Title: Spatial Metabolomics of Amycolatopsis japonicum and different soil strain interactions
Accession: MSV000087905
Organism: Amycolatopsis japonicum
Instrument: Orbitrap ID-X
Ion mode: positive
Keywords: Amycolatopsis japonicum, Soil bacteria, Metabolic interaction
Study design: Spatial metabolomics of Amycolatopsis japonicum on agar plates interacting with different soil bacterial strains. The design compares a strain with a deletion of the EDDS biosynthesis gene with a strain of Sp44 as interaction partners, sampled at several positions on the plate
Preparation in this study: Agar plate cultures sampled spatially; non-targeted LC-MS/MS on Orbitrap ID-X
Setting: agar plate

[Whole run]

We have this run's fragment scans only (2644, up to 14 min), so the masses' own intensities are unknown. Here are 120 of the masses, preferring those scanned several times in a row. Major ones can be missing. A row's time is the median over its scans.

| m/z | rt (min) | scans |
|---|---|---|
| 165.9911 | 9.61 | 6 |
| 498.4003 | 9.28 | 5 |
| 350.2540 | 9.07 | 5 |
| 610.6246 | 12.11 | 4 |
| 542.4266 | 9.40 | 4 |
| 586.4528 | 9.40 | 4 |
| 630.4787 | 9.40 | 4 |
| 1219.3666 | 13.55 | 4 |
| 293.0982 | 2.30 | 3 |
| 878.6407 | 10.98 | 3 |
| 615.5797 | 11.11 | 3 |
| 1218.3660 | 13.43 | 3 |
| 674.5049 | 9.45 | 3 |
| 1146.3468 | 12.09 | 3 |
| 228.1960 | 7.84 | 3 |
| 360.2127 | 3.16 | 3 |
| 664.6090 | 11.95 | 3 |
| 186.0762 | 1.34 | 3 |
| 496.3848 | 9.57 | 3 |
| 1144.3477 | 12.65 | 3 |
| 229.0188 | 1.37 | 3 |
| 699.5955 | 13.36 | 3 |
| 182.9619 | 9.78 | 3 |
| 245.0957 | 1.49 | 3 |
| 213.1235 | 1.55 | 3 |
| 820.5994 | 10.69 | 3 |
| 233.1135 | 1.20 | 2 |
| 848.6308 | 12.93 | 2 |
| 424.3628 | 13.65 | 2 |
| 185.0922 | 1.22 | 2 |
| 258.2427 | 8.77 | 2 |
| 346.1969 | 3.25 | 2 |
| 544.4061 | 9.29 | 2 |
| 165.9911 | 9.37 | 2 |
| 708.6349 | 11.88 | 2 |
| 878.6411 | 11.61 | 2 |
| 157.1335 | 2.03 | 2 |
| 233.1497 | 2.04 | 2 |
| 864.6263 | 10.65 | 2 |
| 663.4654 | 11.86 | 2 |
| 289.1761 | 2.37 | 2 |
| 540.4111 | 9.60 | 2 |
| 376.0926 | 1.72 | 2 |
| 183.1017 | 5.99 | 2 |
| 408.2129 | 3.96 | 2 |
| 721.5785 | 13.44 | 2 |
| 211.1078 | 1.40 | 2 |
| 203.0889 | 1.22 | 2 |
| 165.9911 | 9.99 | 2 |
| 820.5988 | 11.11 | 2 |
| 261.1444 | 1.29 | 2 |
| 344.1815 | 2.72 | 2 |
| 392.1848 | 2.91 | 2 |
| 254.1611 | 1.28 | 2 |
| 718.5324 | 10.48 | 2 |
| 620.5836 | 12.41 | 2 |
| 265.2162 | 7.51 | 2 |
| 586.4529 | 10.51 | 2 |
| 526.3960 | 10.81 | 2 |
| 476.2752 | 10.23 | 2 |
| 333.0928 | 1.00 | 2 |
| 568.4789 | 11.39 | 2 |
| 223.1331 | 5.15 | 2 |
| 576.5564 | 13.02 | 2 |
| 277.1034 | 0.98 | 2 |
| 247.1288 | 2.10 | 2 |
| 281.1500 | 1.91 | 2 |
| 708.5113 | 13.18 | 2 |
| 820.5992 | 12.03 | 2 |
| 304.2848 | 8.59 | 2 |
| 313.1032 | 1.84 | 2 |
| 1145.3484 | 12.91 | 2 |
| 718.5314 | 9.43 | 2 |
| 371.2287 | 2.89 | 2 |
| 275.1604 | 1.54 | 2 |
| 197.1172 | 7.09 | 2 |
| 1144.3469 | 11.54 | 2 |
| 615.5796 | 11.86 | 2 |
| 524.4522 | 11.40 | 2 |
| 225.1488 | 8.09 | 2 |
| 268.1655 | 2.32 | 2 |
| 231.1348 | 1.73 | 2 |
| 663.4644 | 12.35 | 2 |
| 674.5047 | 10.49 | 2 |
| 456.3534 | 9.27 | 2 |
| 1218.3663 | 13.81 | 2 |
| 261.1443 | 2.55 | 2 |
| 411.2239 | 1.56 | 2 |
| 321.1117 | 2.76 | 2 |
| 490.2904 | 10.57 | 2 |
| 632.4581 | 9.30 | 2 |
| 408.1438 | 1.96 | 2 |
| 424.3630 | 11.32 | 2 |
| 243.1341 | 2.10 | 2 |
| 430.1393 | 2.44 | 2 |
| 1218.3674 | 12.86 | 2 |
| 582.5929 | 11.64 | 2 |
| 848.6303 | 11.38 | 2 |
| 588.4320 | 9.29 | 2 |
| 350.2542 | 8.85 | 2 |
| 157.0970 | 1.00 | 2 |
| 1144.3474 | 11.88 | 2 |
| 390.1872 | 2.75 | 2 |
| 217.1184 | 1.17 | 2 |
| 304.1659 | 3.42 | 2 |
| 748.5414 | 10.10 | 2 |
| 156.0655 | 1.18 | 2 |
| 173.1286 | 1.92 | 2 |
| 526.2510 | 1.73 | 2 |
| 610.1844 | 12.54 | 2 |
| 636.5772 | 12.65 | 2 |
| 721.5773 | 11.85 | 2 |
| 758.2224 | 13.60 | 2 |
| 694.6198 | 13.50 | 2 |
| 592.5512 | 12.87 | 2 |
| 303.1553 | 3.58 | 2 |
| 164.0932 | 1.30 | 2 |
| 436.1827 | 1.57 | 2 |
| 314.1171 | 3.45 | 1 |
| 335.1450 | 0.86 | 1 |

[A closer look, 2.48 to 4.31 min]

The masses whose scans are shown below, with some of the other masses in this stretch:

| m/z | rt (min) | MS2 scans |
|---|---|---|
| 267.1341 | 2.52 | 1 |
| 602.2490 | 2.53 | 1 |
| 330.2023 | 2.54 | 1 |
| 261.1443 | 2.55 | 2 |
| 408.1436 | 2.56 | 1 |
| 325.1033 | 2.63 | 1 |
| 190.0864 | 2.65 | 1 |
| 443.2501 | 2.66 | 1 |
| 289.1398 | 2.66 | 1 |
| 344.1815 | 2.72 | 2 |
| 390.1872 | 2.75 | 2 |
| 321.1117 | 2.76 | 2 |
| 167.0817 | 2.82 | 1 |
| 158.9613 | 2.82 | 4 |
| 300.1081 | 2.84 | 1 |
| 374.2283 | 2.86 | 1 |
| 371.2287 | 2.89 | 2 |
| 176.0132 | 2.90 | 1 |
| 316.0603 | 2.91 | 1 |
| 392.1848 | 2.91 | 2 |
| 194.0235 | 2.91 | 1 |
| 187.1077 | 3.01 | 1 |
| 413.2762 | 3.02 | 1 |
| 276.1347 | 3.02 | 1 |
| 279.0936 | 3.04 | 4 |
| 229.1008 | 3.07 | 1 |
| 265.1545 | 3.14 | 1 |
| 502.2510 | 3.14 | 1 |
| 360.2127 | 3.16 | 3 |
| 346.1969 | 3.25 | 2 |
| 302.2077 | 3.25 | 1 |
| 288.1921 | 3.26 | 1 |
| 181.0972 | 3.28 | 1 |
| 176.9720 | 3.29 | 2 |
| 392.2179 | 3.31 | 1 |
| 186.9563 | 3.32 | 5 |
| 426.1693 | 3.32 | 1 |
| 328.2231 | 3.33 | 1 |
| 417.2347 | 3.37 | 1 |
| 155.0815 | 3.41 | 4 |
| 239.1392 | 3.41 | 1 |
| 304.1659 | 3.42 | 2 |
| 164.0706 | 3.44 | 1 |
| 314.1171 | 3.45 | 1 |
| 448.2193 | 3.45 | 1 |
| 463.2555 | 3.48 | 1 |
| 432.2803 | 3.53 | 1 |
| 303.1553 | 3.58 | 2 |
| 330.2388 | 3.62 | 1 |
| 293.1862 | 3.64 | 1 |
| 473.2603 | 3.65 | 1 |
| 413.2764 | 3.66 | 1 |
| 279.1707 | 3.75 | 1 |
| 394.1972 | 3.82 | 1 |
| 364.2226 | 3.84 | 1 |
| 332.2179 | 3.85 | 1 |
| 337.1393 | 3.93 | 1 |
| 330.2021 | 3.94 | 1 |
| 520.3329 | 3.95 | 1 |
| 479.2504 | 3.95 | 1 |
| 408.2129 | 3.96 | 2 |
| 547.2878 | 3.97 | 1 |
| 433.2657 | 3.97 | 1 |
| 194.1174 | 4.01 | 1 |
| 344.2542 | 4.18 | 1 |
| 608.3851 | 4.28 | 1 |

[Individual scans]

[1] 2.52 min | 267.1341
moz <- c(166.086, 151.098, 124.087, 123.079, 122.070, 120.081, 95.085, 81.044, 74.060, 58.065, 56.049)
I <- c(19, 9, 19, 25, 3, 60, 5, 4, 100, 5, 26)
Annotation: Likely H-Thr-Phe-OH, CC(O)C(N)C(=O)NC(Cc1ccccc1)C(=O)O or a close isomer (C13H18N2O4, [M+H]+). Estimated probability 0.75.
Peak formulas, by exact mass: 166.086 = C9H12NO2+; 120.081 = C8H10N+; 95.085 = C7H11+; 81.044 = C4H5N2+; 74.060 = C3H8NO+; 58.065 = C3H8N+; 56.049 = C3H6N+

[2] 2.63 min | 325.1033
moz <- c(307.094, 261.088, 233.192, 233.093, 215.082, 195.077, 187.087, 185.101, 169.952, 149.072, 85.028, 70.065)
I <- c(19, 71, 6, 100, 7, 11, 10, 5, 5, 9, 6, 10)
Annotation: Ion formula probably C14H17N2O7+. This ion alone may not settle the call.

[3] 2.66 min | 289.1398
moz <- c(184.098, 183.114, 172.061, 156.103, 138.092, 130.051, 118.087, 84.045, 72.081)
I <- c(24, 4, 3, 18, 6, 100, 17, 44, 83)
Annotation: Ion formula probably C12H21N2O6+. A better scan would help confirm this. Estimated probability 0.77.
Peak formulas, by exact mass: 130.051 = C5H8NO3+; 118.087 = C5H12NO2+; 84.045 = C4H6NO+; 72.081 = C4H10N+
Chance of each structure for C12H20N2O6 [M+H]+: CCCC(NC(=O)CCC(NC(C)=O)C(=O)O)C(=O)O (7%); CC(=O)NC(CCC(=O)NC(C(=O)O)C(C)C)C(=O)O (in silico) (3%); 2-[[(2R)-2-acetamidopentanoyl]amino]pentanedioic acid, CCCC(NC(C)=O)C(=O)NC(CCC(=O)O)C(=O)O (3%); none of these (87%)

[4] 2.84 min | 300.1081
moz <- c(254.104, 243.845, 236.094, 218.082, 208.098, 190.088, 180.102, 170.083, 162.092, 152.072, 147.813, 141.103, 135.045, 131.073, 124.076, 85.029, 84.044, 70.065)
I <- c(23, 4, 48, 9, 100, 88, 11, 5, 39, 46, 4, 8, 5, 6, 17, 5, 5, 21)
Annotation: Ion formula probably C13H18NO7+. This ion alone may not settle the call.

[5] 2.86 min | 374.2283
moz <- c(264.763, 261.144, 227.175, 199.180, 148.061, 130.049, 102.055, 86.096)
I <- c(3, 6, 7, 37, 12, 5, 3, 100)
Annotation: Likely formula C17H31N3O6 ([M+H]+, ion C17H32N3O6+). Estimated probability 1.00.
Peak formulas, by exact mass: 261.144 = C11H21N2O5+; 227.175 = C12H23N2O2+; 199.180 = C11H23N2O+; 148.061 = C5H10NO4+; 130.049 = C5H8NO3+; 86.096 = C5H12N+
Chance of each structure for C17H31N3O6 [M+H]+: Ile-Ile-Glu, CCC(C)C(N)C(=O)NC(C(=O)NC(CCC(=O)O)C(=O)O)C(C)CC (6%); Leu-Leu-Glu, CC(C)CC(N)C(=O)NC(CC(C)C)C(=O)NC(CCC(=O)O)C(=O)O (6%); Ile-Leu-Glu, CCC(C)C(N)C(=O)NC(CC(C)C)C(=O)NC(CCC(=O)O)C(=O)O (5%); none of these (83%)

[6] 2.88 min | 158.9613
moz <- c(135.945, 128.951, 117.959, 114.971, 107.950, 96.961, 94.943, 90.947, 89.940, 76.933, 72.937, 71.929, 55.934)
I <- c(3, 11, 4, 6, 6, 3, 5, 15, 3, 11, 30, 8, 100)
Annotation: Likely salt cluster ion. Estimated probability 0.80.

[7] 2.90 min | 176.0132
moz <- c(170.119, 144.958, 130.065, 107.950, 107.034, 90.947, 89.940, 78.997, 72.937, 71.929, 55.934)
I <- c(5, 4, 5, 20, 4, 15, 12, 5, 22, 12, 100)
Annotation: Likely inorganic or metal-containing ion. Estimated probability 0.80.

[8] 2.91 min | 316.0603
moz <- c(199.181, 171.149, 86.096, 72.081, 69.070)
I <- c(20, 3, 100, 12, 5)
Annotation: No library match. Tentative formulas, best first: C11H14N3O6S+ 0.31. Fragments with one fitting formula: 86.096 C5H12N+, 72.081 C4H10N+. Commonly read as 86.096 (leucine or isoleucine immonium), though other structures fit.

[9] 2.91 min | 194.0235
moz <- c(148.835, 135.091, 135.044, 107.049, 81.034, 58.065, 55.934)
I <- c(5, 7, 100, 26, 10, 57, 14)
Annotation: Probably not a sample metabolite as such: iron adduct ion, FeC5H14O4+. A better scan would help confirm this. Estimated probability 0.93.

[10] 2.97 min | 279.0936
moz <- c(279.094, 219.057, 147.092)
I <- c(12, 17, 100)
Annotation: Ion formula probably C18H16OP+. Much of the strong signal is not assigned to this ion.

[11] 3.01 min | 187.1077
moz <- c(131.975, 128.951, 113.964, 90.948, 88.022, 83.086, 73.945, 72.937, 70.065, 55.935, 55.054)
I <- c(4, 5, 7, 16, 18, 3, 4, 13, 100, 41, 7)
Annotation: Ion formula probably C8H15N2O3+. May be an in-source fragment. Estimated probability 0.87.
Peak formulas, by exact mass: 70.065 = C4H8N+; 55.054 = C4H7+

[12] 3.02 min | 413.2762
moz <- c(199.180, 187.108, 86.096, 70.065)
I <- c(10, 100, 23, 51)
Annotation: Tentatively CCC(C)C(NC(=O)C(N)CC(C)C)C(=O)N1CCCC1C(=O)NC(C)C(=O)O or a related isomer (C20H36N4O5, [M+H]+). Estimated probability 0.52.
Peak formulas, by exact mass: 199.180 = C11H23N2O+; 187.108 = C8H15N2O3+; 86.096 = C5H12N+; 70.065 = C4H8N+
Chance of each structure for C20H36N4O5 [M+H]+: CCC(C)C(NC(=O)C(N)CC(C)C)C(=O)N1CCCC1C(=O)NC(C)C(=O)O (18%); CCC(C)C(N)C(=O)NC(C(=O)N1CCCC1C(=O)NC(C)C(=O)O)C(C)CC (in silico) (6%); none of these (76%)

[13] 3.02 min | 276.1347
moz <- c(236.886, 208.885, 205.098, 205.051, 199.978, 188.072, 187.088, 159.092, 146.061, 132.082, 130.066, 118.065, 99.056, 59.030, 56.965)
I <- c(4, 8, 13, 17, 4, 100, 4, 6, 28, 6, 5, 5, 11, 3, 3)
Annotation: The ion is C14H18N3O3+. A better scan would help confirm this.

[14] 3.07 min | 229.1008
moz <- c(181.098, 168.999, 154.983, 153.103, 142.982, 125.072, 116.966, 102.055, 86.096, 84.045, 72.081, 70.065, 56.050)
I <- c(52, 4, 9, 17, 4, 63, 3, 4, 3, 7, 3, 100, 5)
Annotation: Likely formula C10H16N2O2S ([M+H]+, ion C10H17N2O2S+). A better scan would help confirm this. Estimated probability 0.89.
Peak formulas, by exact mass: 125.072 = C6H9N2O+; 84.045 = C4H6NO+; 70.065 = C4H8N+; 56.050 = C3H6N+
Chance of each structure for C10H16N2O2S [M+H]+: cyclo(methionylpropyl), CSCCC1NC(=O)C2CCCN2C1=O (25%); none of these (75%)

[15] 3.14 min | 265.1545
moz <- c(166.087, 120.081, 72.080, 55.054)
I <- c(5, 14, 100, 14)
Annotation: Likely Valylphenylalanine, CC(C)C(N)C(=O)NC(Cc1ccccc1)C(=O)O or a close isomer (C14H20N2O3, [M+H]+). Estimated probability 0.77. Class: Carboxylic acids and derivatives.
Peak formulas, by exact mass: 166.087 = C9H12NO2+ (loss of C5H9NO); 120.081 = C8H10N+; 72.080 = C4H10N+; 55.054 = C4H7+

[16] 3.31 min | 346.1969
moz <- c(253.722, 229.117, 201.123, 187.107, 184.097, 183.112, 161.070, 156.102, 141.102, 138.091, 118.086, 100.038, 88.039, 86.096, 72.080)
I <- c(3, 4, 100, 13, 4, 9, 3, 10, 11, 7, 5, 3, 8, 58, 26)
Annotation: Tentatively Asp-Leu-Val, CC(C)CC(NC(=O)C(N)CC(=O)O)C(=O)NC(C(=O)O)C(C)C or a related isomer (C15H27N3O6, [M+H]+). Estimated probability 0.52.
Peak formulas, by exact mass: 201.123 = C9H17N2O3+; 187.107 = C8H15N2O3+; 183.112 = C9H15N2O2+; 156.102 = C8H14NO2+; 141.102 = C7H13N2O+; 138.091 = C8H12NO+; 118.086 = C5H12NO2+; 88.039 = C3H6NO2+; 86.096 = C5H12N+; 72.080 = C4H10N+
Chance of each structure for C15H27N3O6 [M+H]+: Asp-Leu-Val, CC(C)CC(NC(=O)C(N)CC(=O)O)C(=O)NC(C(=O)O)C(C)C (8%); Asp-Ile-Val, CCC(C)C(NC(=O)C(N)CC(=O)O)C(=O)NC(C(=O)O)C(C)C (7%); none of these (85%)

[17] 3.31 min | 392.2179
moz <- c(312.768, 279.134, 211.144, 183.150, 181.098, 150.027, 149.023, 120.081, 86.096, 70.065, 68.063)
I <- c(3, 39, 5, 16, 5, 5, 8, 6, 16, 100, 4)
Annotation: Tentatively Ile-Pro-Tyr, CCC(C)C(N)C(=O)N1CCCC1C(=O)NC(Cc1ccc(O)cc1)C(=O)O or a related isomer (C20H29N3O5, [M+H]+). Estimated probability 0.53.
Peak formulas, by exact mass: 279.134 = C14H19N2O4+; 211.144 = C11H19N2O2+; 183.150 = C10H19N2O+; 181.098 = C9H13N2O2+; 149.023 = C8H5O3+; 120.081 = C8H10N+; 86.096 = C5H12N+; 70.065 = C4H8N+
Chance of each structure for C20H29N3O5 [M+H]+: Ile-Pro-Tyr, CCC(C)C(N)C(=O)N1CCCC1C(=O)NC(Cc1ccc(O)cc1)C(=O)O (29%); Leu-Pro-Tyr, CC(C)CC(N)C(=O)N1CCCC1C(=O)NC(Cc1ccc(O)cc1)C(=O)O (15%); none of these (56%)

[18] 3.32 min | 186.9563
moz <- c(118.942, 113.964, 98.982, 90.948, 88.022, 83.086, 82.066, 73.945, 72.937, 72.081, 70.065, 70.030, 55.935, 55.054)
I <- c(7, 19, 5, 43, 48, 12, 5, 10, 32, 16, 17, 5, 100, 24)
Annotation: Likely inorganic or metal-containing ion. Estimated probability 0.80.

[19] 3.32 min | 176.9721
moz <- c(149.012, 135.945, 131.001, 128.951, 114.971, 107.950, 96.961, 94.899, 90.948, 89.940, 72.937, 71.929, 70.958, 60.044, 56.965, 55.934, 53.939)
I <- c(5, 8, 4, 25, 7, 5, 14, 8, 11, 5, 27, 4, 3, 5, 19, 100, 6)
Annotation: Likely inorganic or metal-containing ion. Estimated probability 0.80.

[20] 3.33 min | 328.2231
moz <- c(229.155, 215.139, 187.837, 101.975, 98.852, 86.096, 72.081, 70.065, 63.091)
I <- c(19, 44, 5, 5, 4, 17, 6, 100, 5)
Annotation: Likely formula C16H29N3O4 ([M+H]+, ion C16H30N3O4+). Estimated probability 0.96.
Peak formulas, by exact mass: 229.155 = C11H21N2O3+ (loss of C5H9NO); 215.139 = C10H19N2O3+; 86.096 = C5H12N+; 72.081 = C4H10N+; 70.065 = C4H8N+
Chance of each structure for C16H29N3O4 [M+H]+: Ile-Pro-Val, CCC(C)C(N)C(=O)N1CCCC1C(=O)NC(C(=O)O)C(C)C (28%); Leu-Pro-Val, CC(C)CC(N)C(=O)N1CCCC1C(=O)NC(C(=O)O)C(C)C (10%); CCC(C)C(NC(=O)C1CCCN1C(=O)C(N)C(C)C)C(=O)O (3%); none of these (59%)

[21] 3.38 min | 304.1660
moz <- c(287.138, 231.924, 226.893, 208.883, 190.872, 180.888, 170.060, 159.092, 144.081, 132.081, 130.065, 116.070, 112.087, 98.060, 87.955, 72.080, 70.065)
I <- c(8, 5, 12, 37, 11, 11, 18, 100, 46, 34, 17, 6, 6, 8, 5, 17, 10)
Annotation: Likely tryptophylvaline, CC(C)C(NC(=O)C(N)Cc1c[nH]c2ccccc12)C(=O)O or a close isomer (C16H21N3O3, [M+H]+). Estimated probability 0.72.
Peak formulas, by exact mass: 287.138 = C16H19N2O3+ (loss of NH3); 170.060 = C11H8NO+; 159.092 = C10H11N2+; 144.081 = C10H10N+; 132.081 = C9H10N+; 130.065 = C9H8N+; 116.070 = C5H10NO2+; 112.087 = C5H10N3+; 98.060 = C5H8NO+; 72.080 = C4H10N+; 70.065 = C4H8N+

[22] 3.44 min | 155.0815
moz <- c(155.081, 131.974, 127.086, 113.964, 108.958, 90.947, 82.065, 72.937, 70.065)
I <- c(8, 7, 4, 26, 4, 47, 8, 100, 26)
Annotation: Ion formula probably C7H11N2O2+. Much of the strong signal is not assigned to this ion.

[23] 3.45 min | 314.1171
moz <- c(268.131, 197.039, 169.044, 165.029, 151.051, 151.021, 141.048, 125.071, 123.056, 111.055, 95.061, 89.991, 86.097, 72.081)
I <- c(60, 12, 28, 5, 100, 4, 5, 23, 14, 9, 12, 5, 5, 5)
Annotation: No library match. No confident formula. Fragments with one fitting formula: 111.055 C5H7N2O+, 95.061 C5H7N2+, 86.097 C5H12N+, 72.081 C4H10N+.

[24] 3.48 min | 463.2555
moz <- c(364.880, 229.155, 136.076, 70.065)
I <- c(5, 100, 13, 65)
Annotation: Ion formula probably C23H35N4O6+.

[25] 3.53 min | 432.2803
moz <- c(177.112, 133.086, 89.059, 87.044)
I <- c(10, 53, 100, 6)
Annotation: Likely Nonaethylene glycol, OCCOCCOCCOCCOCCOCCOCCOCCOCCO (C18H38O10, [M+NH4]+). Estimated probability 0.87.
Peak formulas, by exact mass: 177.112 = C8H17O4+ (*CCOCCOCCOCCO); 133.086 = C6H13O3+ (*CCOCCOCCO); 89.059 = C4H9O2+ (*CCOCCO); 87.044 = C4H7O2+
Chance of each structure for C18H38O10 [M+NH4]+: Nonaethylene glycol, OCCOCCOCCOCCOCCOCCOCCOCCOCCO (87%); none of these (13%)

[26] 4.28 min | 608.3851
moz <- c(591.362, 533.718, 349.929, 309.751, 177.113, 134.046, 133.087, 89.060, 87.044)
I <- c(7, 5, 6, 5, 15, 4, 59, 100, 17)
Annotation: Likely HO-PEG13-OH, OCCOCCOCCOCCOCCOCCOCCOCCOCCOCCOCCOCCOCCO (C26H54O14, [M+NH4]+). Estimated probability 0.79. Class: Organooxygen compounds. A better scan would help confirm this.
Peak formulas, by exact mass: 89.060 = C4H9O2+ (*CCOCCO); 87.044 = C4H7O2+
Chance of each structure for C26H54O14 [M+NH4]+: HO-PEG13-OH, OCCOCCOCCOCCOCCOCCOCCOCCOCCOCCOCCOCCOCCO (79%); none of these (21%)

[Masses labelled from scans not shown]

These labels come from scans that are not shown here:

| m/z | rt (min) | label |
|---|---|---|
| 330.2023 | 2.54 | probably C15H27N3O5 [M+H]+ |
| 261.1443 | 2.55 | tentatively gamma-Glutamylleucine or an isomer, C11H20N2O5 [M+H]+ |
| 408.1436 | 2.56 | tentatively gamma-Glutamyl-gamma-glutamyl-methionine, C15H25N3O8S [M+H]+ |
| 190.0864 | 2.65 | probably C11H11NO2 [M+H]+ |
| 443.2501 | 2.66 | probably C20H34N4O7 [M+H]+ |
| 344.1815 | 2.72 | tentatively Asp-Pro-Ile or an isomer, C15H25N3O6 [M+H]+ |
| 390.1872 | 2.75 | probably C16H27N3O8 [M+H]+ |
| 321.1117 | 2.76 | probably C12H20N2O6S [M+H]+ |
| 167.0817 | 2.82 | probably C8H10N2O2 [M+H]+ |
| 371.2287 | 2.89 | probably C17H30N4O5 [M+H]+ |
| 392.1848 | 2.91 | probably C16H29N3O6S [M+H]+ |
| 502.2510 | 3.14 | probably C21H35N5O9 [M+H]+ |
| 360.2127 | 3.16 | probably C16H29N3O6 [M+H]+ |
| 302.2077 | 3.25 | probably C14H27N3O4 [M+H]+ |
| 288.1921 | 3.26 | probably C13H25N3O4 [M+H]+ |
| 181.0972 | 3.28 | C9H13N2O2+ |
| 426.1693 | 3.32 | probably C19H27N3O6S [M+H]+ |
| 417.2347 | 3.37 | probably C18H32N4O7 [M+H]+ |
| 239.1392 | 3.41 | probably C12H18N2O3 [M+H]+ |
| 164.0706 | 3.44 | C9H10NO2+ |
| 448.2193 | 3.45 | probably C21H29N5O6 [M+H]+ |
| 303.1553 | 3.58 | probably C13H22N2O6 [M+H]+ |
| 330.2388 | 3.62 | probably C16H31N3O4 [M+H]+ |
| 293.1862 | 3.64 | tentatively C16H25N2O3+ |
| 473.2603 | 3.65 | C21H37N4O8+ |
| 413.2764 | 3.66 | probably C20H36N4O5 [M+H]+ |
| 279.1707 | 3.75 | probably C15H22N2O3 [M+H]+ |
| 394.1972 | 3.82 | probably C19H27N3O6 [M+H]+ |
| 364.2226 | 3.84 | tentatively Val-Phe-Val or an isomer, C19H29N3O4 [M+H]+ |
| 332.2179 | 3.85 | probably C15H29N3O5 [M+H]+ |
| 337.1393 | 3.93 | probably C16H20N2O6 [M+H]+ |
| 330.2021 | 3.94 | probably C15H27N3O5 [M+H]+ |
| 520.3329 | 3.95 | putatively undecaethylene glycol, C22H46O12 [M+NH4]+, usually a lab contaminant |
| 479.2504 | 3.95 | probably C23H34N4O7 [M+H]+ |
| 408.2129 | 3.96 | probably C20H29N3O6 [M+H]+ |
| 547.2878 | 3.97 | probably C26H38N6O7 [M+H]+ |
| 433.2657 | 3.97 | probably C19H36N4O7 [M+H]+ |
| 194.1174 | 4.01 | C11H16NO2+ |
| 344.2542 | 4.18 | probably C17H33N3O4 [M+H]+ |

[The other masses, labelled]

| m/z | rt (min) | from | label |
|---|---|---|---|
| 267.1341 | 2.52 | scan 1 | likely H-Thr-Phe-OH or an isomer, C13H18N2O4 [M+H]+ |
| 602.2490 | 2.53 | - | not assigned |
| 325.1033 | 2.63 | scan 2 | tentatively C14H17N2O7+ |
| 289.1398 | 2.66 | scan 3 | tentatively C12H21N2O6+ |
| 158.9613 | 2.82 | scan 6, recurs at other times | probably a salt cluster ion (perhaps background, or a peak's tail) |
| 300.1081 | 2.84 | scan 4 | tentatively C13H18NO7+ |
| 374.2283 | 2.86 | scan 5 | probably C17H31N3O6 [M+H]+ |
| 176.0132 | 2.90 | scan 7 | probably an inorganic or metal-containing ion |
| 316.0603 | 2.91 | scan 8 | not assigned |
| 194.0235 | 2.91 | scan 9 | probably an iron adduct ion |
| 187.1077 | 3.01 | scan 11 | tentatively C8H15N2O3+ |
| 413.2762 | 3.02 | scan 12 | tentatively CCC(C)C(NC(=O)C(N)CC(C)C)C(=O)N1CCCC1C(=O)NC(C)C(=O)O or an isomer, C20H36N4O5 [M+H]+ |
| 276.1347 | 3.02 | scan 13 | probably C14H18N3O3+ |
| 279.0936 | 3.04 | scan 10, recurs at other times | tentatively C18H16OP+ (the spectrum may be mixed) (perhaps background, or a peak's tail) |
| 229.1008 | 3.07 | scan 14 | probably C10H16N2O2S [M+H]+ |
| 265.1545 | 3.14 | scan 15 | likely Valylphenylalanine or an isomer, C14H20N2O3 [M+H]+ |
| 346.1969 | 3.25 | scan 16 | tentatively Asp-Leu-Val or an isomer, C15H27N3O6 [M+H]+ |
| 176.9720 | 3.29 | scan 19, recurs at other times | probably an inorganic or metal-containing ion (perhaps background, or a peak's tail) |
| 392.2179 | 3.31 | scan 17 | tentatively Ile-Pro-Tyr or an isomer, C20H29N3O5 [M+H]+ |
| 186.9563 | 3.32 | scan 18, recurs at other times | probably an inorganic or metal-containing ion (perhaps background, or a peak's tail) |
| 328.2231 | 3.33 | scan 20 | probably C16H29N3O4 [M+H]+ |
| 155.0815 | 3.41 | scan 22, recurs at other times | tentatively C7H11N2O2+ (the spectrum may be mixed) (perhaps background, or a peak's tail) |
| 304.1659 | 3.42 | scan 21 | likely tryptophylvaline or an isomer, C16H21N3O3 [M+H]+ |
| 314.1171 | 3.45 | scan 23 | not assigned |
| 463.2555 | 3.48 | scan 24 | tentatively C23H35N4O6+ |
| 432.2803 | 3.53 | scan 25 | likely Nonaethylene glycol, C18H38O10 [M+NH4]+, usually a lab contaminant |
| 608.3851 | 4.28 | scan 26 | likely HO-PEG13-OH, C26H54O14 [M+NH4]+, usually a lab contaminant |